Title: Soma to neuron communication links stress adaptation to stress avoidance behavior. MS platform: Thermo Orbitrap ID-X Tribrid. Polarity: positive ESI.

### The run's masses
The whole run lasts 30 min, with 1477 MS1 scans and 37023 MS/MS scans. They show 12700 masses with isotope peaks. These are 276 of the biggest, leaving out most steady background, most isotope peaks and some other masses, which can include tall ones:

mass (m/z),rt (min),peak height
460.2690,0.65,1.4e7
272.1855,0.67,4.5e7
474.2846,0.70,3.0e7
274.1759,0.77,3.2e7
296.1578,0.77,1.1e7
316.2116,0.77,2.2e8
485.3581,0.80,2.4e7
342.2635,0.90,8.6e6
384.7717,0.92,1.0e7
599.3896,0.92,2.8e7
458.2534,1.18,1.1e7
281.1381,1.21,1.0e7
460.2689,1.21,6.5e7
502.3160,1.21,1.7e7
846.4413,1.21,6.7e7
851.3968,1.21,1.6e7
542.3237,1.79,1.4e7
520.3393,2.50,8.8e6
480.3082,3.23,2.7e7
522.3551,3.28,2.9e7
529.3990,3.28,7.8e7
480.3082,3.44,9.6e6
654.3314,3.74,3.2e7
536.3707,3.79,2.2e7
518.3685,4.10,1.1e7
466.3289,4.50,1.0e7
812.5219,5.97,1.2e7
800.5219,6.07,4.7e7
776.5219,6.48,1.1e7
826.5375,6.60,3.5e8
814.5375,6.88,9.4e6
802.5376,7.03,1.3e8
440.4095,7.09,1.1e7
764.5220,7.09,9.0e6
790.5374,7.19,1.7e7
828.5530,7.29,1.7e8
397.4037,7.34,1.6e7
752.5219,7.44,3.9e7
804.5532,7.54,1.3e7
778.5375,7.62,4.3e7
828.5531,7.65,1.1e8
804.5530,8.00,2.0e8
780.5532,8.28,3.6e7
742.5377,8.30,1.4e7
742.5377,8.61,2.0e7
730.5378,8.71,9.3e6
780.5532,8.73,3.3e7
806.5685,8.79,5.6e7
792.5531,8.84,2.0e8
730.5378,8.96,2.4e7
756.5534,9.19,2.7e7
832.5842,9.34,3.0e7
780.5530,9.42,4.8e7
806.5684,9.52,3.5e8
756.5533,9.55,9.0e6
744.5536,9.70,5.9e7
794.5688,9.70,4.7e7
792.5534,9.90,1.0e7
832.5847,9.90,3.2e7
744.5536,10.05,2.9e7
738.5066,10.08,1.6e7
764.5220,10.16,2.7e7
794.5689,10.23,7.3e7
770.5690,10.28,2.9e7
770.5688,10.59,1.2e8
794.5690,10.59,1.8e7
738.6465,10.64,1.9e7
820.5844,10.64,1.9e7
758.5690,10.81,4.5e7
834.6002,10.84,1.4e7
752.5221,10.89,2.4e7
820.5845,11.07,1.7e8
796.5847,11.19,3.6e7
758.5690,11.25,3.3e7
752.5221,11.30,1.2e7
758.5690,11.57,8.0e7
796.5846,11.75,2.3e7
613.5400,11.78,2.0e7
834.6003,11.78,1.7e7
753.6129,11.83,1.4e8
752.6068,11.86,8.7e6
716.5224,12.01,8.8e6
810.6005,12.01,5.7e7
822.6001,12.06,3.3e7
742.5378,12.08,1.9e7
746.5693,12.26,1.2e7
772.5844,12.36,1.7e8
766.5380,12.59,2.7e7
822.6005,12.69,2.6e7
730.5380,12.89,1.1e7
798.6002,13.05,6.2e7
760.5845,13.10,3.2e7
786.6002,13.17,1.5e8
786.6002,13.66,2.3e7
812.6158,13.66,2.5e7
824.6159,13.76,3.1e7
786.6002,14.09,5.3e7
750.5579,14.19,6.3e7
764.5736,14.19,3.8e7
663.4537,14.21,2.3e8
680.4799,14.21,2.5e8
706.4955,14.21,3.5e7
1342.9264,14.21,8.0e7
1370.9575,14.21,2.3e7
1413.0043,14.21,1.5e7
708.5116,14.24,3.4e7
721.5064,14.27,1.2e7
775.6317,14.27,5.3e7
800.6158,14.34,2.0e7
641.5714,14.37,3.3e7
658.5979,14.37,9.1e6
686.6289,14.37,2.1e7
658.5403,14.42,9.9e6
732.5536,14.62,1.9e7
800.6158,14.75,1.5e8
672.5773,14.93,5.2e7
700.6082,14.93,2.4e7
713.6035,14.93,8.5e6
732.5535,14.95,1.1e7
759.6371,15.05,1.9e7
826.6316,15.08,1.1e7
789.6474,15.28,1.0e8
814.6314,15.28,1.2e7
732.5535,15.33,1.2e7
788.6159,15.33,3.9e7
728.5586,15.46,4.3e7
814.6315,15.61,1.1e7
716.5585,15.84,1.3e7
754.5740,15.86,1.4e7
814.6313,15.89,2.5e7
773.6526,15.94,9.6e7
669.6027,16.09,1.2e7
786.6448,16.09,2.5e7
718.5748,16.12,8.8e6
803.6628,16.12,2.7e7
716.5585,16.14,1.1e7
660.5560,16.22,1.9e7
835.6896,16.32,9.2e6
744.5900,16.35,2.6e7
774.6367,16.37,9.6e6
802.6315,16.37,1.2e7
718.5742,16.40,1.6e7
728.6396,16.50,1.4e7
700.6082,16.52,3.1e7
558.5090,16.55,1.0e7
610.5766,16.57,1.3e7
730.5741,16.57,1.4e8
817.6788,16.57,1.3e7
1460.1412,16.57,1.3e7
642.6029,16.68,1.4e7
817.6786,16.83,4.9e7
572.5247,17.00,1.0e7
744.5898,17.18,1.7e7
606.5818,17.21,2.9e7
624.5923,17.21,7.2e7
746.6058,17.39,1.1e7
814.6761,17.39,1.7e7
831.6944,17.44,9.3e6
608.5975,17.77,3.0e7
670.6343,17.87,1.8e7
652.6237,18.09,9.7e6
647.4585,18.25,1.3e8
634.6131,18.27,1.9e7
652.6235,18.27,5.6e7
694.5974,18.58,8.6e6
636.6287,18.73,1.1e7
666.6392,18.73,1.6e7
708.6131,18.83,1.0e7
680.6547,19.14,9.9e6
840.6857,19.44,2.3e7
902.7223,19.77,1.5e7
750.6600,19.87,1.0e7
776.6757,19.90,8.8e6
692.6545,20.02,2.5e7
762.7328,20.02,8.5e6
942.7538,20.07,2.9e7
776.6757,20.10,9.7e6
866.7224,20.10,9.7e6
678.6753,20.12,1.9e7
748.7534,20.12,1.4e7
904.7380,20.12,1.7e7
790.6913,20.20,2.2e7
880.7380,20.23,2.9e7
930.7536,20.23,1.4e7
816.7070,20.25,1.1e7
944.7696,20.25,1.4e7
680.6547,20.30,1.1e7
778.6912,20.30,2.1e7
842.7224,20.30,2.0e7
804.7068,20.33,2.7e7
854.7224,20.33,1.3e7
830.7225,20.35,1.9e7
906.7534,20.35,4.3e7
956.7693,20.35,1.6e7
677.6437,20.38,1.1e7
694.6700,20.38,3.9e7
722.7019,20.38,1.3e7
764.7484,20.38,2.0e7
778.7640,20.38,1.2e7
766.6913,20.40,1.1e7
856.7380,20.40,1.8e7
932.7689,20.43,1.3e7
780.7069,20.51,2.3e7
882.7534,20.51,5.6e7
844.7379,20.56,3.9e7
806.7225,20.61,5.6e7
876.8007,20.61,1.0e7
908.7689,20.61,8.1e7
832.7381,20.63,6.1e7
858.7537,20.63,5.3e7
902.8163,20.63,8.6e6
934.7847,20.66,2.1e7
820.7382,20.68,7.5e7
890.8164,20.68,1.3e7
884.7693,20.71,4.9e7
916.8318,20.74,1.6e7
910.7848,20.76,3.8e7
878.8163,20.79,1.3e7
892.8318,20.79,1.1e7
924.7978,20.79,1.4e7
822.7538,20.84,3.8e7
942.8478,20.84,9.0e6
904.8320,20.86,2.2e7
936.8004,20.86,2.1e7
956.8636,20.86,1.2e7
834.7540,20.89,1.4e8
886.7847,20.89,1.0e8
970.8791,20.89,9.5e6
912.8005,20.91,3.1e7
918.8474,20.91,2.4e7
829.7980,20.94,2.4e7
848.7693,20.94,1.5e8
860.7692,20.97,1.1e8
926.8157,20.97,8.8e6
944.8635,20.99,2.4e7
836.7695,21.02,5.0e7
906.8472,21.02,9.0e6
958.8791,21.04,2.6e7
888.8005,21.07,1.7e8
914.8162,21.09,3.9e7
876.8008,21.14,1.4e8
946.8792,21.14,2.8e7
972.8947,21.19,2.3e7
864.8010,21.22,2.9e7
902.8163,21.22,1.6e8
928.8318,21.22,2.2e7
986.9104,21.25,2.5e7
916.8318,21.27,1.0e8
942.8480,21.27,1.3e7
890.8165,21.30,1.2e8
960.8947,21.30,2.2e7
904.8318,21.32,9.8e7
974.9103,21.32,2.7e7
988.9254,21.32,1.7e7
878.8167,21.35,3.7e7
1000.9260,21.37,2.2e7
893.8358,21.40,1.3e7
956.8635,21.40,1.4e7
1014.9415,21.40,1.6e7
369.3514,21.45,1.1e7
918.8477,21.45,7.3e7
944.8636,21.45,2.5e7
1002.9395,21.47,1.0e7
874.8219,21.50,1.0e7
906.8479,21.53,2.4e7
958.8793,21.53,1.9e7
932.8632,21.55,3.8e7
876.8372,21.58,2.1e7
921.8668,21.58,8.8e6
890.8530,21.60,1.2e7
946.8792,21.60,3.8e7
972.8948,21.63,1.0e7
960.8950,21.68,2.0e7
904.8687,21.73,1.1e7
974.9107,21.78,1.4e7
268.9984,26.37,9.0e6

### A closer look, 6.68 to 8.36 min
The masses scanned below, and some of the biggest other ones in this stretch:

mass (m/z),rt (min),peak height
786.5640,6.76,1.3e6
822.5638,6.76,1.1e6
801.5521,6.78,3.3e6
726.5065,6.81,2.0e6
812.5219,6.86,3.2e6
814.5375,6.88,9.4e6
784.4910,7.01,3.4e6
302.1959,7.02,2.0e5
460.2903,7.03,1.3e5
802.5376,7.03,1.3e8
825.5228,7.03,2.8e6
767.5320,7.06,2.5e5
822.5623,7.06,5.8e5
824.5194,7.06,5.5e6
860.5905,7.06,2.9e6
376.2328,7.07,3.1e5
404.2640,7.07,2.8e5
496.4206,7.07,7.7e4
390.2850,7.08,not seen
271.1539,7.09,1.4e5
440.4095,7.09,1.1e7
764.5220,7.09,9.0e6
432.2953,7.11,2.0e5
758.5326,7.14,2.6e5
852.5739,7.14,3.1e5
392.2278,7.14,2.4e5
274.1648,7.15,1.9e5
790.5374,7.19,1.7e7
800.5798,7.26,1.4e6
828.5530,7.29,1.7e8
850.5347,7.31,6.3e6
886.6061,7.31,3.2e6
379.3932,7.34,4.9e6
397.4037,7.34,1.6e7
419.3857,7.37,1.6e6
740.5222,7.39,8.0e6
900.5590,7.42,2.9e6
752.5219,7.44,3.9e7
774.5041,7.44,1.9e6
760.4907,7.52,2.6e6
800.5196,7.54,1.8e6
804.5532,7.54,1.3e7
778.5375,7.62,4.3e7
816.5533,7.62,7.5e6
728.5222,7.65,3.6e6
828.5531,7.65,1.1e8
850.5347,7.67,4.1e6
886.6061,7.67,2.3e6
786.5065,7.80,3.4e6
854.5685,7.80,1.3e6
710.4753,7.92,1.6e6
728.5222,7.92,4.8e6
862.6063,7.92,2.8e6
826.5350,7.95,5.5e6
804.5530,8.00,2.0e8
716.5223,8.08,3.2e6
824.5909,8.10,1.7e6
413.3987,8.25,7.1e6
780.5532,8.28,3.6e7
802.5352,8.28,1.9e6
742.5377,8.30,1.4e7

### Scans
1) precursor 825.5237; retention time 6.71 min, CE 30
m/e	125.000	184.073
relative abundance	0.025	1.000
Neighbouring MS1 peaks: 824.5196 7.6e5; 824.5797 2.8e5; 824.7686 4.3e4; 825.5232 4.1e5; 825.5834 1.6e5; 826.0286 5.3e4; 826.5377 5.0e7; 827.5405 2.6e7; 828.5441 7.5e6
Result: Tentative composition C46H76NNaO8P+. Likely class: Glycerophospholipids. The selected precursor is its M+1 isotope peak.

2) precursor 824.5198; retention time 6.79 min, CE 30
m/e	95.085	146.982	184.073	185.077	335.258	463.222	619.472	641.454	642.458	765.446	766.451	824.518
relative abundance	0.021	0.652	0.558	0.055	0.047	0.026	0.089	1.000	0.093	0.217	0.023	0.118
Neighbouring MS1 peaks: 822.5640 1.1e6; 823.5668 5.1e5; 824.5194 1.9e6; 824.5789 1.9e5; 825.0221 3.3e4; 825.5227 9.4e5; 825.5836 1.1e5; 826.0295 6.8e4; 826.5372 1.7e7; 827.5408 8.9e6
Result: C46H76NNaO8P+; most likely C46H76NO8P as [M+Na]+. No structure assigned.
Peaks:
824.518 C46H76NNaO8P+ precursor
765.446 C43H67NaO8P+
619.472 C41H63O4+
335.258 C21H35O3+
146.982 C2H5NaO4P+

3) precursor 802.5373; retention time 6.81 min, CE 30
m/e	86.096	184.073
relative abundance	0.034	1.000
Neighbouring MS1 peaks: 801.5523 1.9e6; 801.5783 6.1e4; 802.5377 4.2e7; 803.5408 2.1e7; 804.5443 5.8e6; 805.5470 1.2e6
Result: Elutes with scan 2, and together they fit one molecule, C46H76NO8P, as [M+Na]+ there and [M+H]+ here. The ion is then C46H77NO8P+.
Peaks:
184.073 C5H15NO4P+

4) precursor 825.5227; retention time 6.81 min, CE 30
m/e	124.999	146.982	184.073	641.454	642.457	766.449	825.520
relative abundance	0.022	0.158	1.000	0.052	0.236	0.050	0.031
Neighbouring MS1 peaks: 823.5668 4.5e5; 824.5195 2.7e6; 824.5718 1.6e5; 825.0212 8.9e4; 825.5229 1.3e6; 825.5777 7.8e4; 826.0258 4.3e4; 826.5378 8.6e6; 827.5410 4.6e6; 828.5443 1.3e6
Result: Tentative composition C46H76NNaO8P+. Likely class: Glycerophospholipids. The selected precursor is its M+1 isotope peak.

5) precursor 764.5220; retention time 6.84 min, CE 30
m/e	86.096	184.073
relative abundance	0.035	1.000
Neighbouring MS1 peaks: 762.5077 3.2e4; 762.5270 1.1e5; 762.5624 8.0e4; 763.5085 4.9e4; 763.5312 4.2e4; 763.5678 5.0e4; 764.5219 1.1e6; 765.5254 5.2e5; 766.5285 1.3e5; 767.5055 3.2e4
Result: The ion is C43H75NO8P+.
Peaks:
184.073 C5H15NO4P+

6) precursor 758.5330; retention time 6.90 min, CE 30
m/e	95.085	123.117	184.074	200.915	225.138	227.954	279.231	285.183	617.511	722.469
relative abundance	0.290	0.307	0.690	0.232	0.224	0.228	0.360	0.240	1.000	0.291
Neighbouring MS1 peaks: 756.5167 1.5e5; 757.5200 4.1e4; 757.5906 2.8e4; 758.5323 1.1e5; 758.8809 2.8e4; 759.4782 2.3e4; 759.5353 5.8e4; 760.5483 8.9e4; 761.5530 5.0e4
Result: The ion is C41H77NO9P+. Likely class: Glycerophospholipids.
Peaks:
617.511 C39H69O5+
279.231 C18H31O2+
227.954 C3H3NO9P+
184.074 C5H15NO4P+
123.117 C9H15+
95.085 C7H11+

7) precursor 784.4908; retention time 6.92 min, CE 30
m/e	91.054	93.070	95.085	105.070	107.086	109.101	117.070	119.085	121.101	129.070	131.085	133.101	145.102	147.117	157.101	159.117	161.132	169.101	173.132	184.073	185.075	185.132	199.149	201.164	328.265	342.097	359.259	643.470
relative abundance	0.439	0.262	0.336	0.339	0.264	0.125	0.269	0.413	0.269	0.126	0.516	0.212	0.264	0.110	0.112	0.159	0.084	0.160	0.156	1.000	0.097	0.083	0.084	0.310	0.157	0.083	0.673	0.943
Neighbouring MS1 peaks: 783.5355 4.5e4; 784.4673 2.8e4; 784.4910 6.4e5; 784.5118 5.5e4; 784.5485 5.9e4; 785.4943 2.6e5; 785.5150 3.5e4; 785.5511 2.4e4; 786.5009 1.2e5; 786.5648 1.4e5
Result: The ion is C45H71NO8P+. Likely class: Glycerophospholipids.
Peaks:
643.470 C43H63O4+
201.164 C15H21+
185.132 C14H17+
184.073 C5H15NO4P+
173.132 C13H17+
169.101 C13H13+
161.132 C12H17+
159.117 C12H15+
157.101 C12H13+
147.117 C11H15+
145.102 C11H13+
133.101 C10H13+
131.085 C10H11+
129.070 C10H9+
121.101 C9H13+
119.085 C9H11+
117.070 C9H9+
109.101 C8H13+
107.086 C8H11+
105.070 C8H9+
95.085 C7H11+
93.070 C7H9+
91.054 C7H7+

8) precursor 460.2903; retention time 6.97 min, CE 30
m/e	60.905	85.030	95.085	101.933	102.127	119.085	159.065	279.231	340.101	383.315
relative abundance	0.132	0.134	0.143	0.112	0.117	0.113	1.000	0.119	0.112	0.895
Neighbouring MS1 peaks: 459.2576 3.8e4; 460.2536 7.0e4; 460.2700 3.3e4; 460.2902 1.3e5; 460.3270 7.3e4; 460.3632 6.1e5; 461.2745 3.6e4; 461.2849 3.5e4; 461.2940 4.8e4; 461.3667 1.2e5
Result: By mass alone: 159.065 C7H11O4+, 119.085 C9H11+, 102.127 C6H16N+, 95.085 C7H11+. The spectrum may be mixed.

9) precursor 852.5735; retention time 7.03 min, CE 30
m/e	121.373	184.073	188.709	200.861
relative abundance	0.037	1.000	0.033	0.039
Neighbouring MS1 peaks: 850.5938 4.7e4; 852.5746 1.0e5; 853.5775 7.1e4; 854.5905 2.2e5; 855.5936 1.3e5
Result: The ion is C47H83NO10P+. This scan alone may not settle the call.
Peaks:
184.073 C5H15NO4P+

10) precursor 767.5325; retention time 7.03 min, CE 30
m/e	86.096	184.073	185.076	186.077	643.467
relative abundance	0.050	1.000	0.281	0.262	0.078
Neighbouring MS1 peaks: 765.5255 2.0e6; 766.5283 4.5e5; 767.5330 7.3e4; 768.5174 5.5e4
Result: Tentative composition C42H76N2O8P+. This ion alone may not settle the call.
Peaks:
184.073 C5H15NO4P+
86.096 C5H12N+

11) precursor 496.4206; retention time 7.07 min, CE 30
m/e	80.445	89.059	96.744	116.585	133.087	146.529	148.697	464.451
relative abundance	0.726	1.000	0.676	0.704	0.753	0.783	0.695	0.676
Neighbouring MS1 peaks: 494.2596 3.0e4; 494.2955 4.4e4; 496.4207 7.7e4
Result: The ion is C26H58NO7+. This scan alone may not settle the call. Much of the strong signal is not assigned to this ion.

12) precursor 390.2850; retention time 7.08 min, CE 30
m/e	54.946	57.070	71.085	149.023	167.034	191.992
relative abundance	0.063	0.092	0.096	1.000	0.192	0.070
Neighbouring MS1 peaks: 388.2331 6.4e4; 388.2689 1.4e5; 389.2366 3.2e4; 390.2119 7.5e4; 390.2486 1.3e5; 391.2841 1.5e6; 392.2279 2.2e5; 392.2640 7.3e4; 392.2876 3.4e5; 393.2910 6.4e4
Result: Tentative composition C20H40NO6+. This ion alone may not settle the call.
Peaks:
167.034 C8H7O4+
149.023 C8H5O3+
71.085 C5H11+
57.070 C4H9+

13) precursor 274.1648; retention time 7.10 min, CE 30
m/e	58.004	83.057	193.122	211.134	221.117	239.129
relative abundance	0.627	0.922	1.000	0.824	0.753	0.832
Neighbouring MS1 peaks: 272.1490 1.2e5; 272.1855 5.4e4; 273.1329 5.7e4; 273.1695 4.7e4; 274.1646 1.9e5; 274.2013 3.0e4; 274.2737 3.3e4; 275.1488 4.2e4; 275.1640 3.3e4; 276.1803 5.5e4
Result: Tentative composition C13H24NO5+. This scan alone may not settle the call.

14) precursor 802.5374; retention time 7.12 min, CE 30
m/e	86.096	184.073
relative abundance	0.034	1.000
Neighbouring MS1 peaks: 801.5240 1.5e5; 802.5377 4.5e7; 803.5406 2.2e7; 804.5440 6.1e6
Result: This mass peaks at the same time as that of scan 2, and together they fit one molecule, C46H76NO8P, as [M+Na]+ there and [M+H]+ here. That would make the ion C46H77NO8P+.
Peaks:
184.073 C5H15NO4P+

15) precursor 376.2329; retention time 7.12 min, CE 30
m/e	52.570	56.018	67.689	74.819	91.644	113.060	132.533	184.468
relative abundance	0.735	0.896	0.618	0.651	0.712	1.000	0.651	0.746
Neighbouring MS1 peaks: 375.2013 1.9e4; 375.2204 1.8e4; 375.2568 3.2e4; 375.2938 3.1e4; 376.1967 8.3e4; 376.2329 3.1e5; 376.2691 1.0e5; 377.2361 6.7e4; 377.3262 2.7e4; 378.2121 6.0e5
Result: Tentative composition C18H34NO7+. This scan alone may not settle the call. Much of the strong signal is not assigned to this ion.

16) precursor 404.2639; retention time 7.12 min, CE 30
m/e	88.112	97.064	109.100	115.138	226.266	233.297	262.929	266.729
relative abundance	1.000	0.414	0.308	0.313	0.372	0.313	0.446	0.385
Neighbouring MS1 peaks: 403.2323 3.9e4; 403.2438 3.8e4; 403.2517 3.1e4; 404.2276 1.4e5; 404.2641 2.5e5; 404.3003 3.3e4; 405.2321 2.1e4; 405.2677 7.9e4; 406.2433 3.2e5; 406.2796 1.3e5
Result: Tentative composition C20H38NO7+. This scan alone may not settle the call.

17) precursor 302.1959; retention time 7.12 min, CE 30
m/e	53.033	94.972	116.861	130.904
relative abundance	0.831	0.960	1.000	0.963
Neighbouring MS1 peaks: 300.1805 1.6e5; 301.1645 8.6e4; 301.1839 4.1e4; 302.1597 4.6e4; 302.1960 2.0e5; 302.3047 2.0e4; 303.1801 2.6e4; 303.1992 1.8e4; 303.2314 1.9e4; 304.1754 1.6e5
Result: Tentative composition C15H28NO5+. This scan alone may not settle the call. Much of the strong signal is not assigned to this ion.

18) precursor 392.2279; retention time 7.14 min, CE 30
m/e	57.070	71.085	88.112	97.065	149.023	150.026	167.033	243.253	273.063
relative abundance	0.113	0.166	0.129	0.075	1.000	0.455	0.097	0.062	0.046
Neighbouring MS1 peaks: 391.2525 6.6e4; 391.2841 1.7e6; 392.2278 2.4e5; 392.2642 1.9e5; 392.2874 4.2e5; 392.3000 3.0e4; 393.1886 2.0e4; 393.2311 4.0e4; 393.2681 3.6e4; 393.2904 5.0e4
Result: Tentative composition C18H34NO8+. The call may need more than this one scan. The spectrum may be mixed.
Peaks:
167.033 C8H7O4+
149.023 C8H5O3+
97.065 C6H9O+
71.085 C5H11+
57.070 C4H9+

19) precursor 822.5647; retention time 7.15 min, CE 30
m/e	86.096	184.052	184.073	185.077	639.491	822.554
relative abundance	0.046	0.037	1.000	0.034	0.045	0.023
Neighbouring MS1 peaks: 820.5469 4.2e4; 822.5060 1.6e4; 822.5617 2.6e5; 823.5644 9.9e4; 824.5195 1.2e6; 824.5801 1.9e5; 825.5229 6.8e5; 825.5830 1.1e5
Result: C46H81NO9P+; most likely C46H80NO9P as [M+H]+. No structure assigned.
Peaks:
822.554 C46H81NO9P+ precursor
184.073 C5H15NO4P+
86.096 C5H12N+

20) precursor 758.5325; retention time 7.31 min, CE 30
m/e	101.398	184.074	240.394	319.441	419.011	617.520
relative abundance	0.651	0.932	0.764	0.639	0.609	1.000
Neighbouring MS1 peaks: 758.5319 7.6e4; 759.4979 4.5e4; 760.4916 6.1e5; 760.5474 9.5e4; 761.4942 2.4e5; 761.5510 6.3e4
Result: Tentative composition C41H77NO9P+. Much of the strong signal is not assigned to this ion.

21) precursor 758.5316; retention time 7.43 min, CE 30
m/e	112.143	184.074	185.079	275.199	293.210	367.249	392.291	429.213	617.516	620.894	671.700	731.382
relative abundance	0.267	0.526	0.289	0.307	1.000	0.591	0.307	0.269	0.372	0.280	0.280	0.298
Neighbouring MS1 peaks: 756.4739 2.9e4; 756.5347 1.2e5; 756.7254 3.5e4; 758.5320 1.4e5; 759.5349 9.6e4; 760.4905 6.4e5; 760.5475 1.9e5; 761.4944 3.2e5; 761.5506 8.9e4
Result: The ion is C41H77NO9P+. This scan alone may not settle the call.

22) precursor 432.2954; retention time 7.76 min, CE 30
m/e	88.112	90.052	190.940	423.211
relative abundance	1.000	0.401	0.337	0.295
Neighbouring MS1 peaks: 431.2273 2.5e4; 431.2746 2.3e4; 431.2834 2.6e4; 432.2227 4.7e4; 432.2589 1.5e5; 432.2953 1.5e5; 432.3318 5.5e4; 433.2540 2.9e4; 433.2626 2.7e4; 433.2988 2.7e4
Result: Tentative composition C22H42NO7+. This scan alone may not settle the call. The spectrum may be mixed.

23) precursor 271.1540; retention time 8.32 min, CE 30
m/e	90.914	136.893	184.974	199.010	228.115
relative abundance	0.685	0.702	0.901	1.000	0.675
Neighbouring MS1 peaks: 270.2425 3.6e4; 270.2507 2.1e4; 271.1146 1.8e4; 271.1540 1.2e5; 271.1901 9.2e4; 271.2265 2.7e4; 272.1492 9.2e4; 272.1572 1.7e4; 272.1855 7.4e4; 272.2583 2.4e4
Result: Tentative composition C14H23O5+. This ion alone may not settle the call. Much of the strong signal is not assigned to this ion. The spectrum may be mixed.

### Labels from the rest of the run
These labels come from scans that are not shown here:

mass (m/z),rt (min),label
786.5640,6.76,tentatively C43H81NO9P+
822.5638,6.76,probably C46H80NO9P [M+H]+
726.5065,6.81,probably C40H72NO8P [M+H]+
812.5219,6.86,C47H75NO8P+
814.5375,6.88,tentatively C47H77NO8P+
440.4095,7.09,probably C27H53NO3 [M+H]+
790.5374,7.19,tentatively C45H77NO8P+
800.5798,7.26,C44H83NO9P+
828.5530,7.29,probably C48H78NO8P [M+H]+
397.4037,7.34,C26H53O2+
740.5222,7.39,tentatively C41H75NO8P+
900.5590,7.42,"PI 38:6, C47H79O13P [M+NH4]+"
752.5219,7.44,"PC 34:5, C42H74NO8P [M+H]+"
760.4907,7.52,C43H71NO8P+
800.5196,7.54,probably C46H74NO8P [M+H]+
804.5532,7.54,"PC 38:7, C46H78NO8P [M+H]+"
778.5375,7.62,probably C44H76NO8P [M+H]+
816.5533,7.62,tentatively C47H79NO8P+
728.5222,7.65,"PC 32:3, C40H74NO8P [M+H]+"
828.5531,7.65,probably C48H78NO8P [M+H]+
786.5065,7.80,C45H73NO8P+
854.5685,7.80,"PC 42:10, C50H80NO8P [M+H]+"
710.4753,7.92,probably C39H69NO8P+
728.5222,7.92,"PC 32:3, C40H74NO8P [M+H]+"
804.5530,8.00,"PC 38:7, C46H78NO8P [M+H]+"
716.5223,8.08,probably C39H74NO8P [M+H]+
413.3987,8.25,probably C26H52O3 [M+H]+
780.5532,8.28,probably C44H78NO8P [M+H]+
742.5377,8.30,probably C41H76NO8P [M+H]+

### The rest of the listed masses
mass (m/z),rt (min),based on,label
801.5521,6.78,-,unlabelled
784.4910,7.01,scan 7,C45H71NO8P+
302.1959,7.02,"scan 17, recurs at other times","tentatively C15H28NO5+ (the spectrum may be mixed) (perhaps background, or a peak's tail)"
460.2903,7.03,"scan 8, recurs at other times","unlabelled (perhaps background, or a peak's tail)"
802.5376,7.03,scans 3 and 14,probably C46H76NO8P [M+H]+
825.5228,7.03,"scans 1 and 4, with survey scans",probably an isotope peak of 824.5194
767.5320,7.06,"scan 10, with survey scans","probably an isotope peak of 764.5220, and not the ion that its scan alone suggests"
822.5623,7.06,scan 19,probably C46H80NO9P [M+H]+
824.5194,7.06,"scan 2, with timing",probably [M+Na]+ of the molecule that gives 802.5376 (C46H76NO8P)
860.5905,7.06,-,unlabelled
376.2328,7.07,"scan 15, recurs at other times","tentatively C18H34NO7+ (the spectrum may be mixed) (perhaps background, or a peak's tail)"
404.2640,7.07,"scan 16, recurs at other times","tentatively C20H38NO7+ (perhaps background, or a peak's tail)"
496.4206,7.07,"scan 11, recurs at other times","probably C26H58NO7+ (the spectrum may be mixed) (perhaps background, or a peak's tail)"
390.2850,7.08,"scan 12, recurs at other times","tentatively C20H40NO6+ (not in the survey scan, so doubtful) (perhaps background, or a peak's tail)"
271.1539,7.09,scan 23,tentatively C14H23O5+ (the spectrum may be mixed)
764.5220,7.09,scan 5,C43H75NO8P+
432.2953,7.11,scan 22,tentatively C22H42NO7+ (the spectrum may be mixed)
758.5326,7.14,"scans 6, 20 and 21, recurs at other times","C41H77NO9P+ (perhaps background, or a peak's tail)"
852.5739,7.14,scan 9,probably C47H83NO10P+
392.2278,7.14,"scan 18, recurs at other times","tentatively C18H34NO8+ (the spectrum may be mixed) (perhaps background, or a peak's tail)"
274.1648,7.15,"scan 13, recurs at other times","tentatively C13H24NO5+ (perhaps background, or a peak's tail)"
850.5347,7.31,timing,probably [M+Na]+ of the molecule that gives 828.5530 (C48H78NO8P)
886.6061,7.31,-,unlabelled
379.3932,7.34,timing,probably [M+H-H2O]+ of the molecule that gives 397.4037 (C26H52O2)
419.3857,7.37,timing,probably [M+Na]+ of the molecule that gives 397.4037 (C26H52O2)
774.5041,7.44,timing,probably [M+Na]+ of the molecule that gives 752.5219 (PC 34:5)
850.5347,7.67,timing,probably [M+Na]+ of the molecule that gives 828.5531 (C48H78NO8P)
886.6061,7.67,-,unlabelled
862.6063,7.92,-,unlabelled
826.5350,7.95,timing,probably [M+Na]+ of the molecule that gives 804.5530 (PC 38:7)
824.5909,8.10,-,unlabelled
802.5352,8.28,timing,probably [M+Na]+ of the molecule that gives 780.5532 (C44H78NO8P)

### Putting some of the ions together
- At 7.03 min, 2 masses probably come from one molecule, C46H76NO8P: 802.5376 [M+H]+ and 824.5194 [M+Na]+.
- At 7.29 min, 2 masses probably come from one molecule, C48H78NO8P: 828.5530 [M+H]+ and 850.5347 [M+Na]+.
- At 7.34 min, 3 masses probably come from one molecule, C26H52O2: 397.4037 [M+H]+, 419.3857 [M+Na]+ and 379.3932 [M+H-H2O]+.
- At 7.44 min, 2 masses probably come from one molecule, PC 34:5 (C42H74NO8P): 752.5219 [M+H]+ and 774.5041 [M+Na]+.
- At 7.65 min, 2 masses probably come from one molecule, C48H78NO8P: 828.5531 [M+H]+ and 850.5347 [M+Na]+.
- At 8.00 min, 2 masses probably come from one molecule, PC 38:7 (C46H78NO8P): 804.5530 [M+H]+ and 826.5350 [M+Na]+.
- At 8.28 min, 2 masses probably come from one molecule, C44H78NO8P: 780.5532 [M+H]+ and 802.5352 [M+Na]+.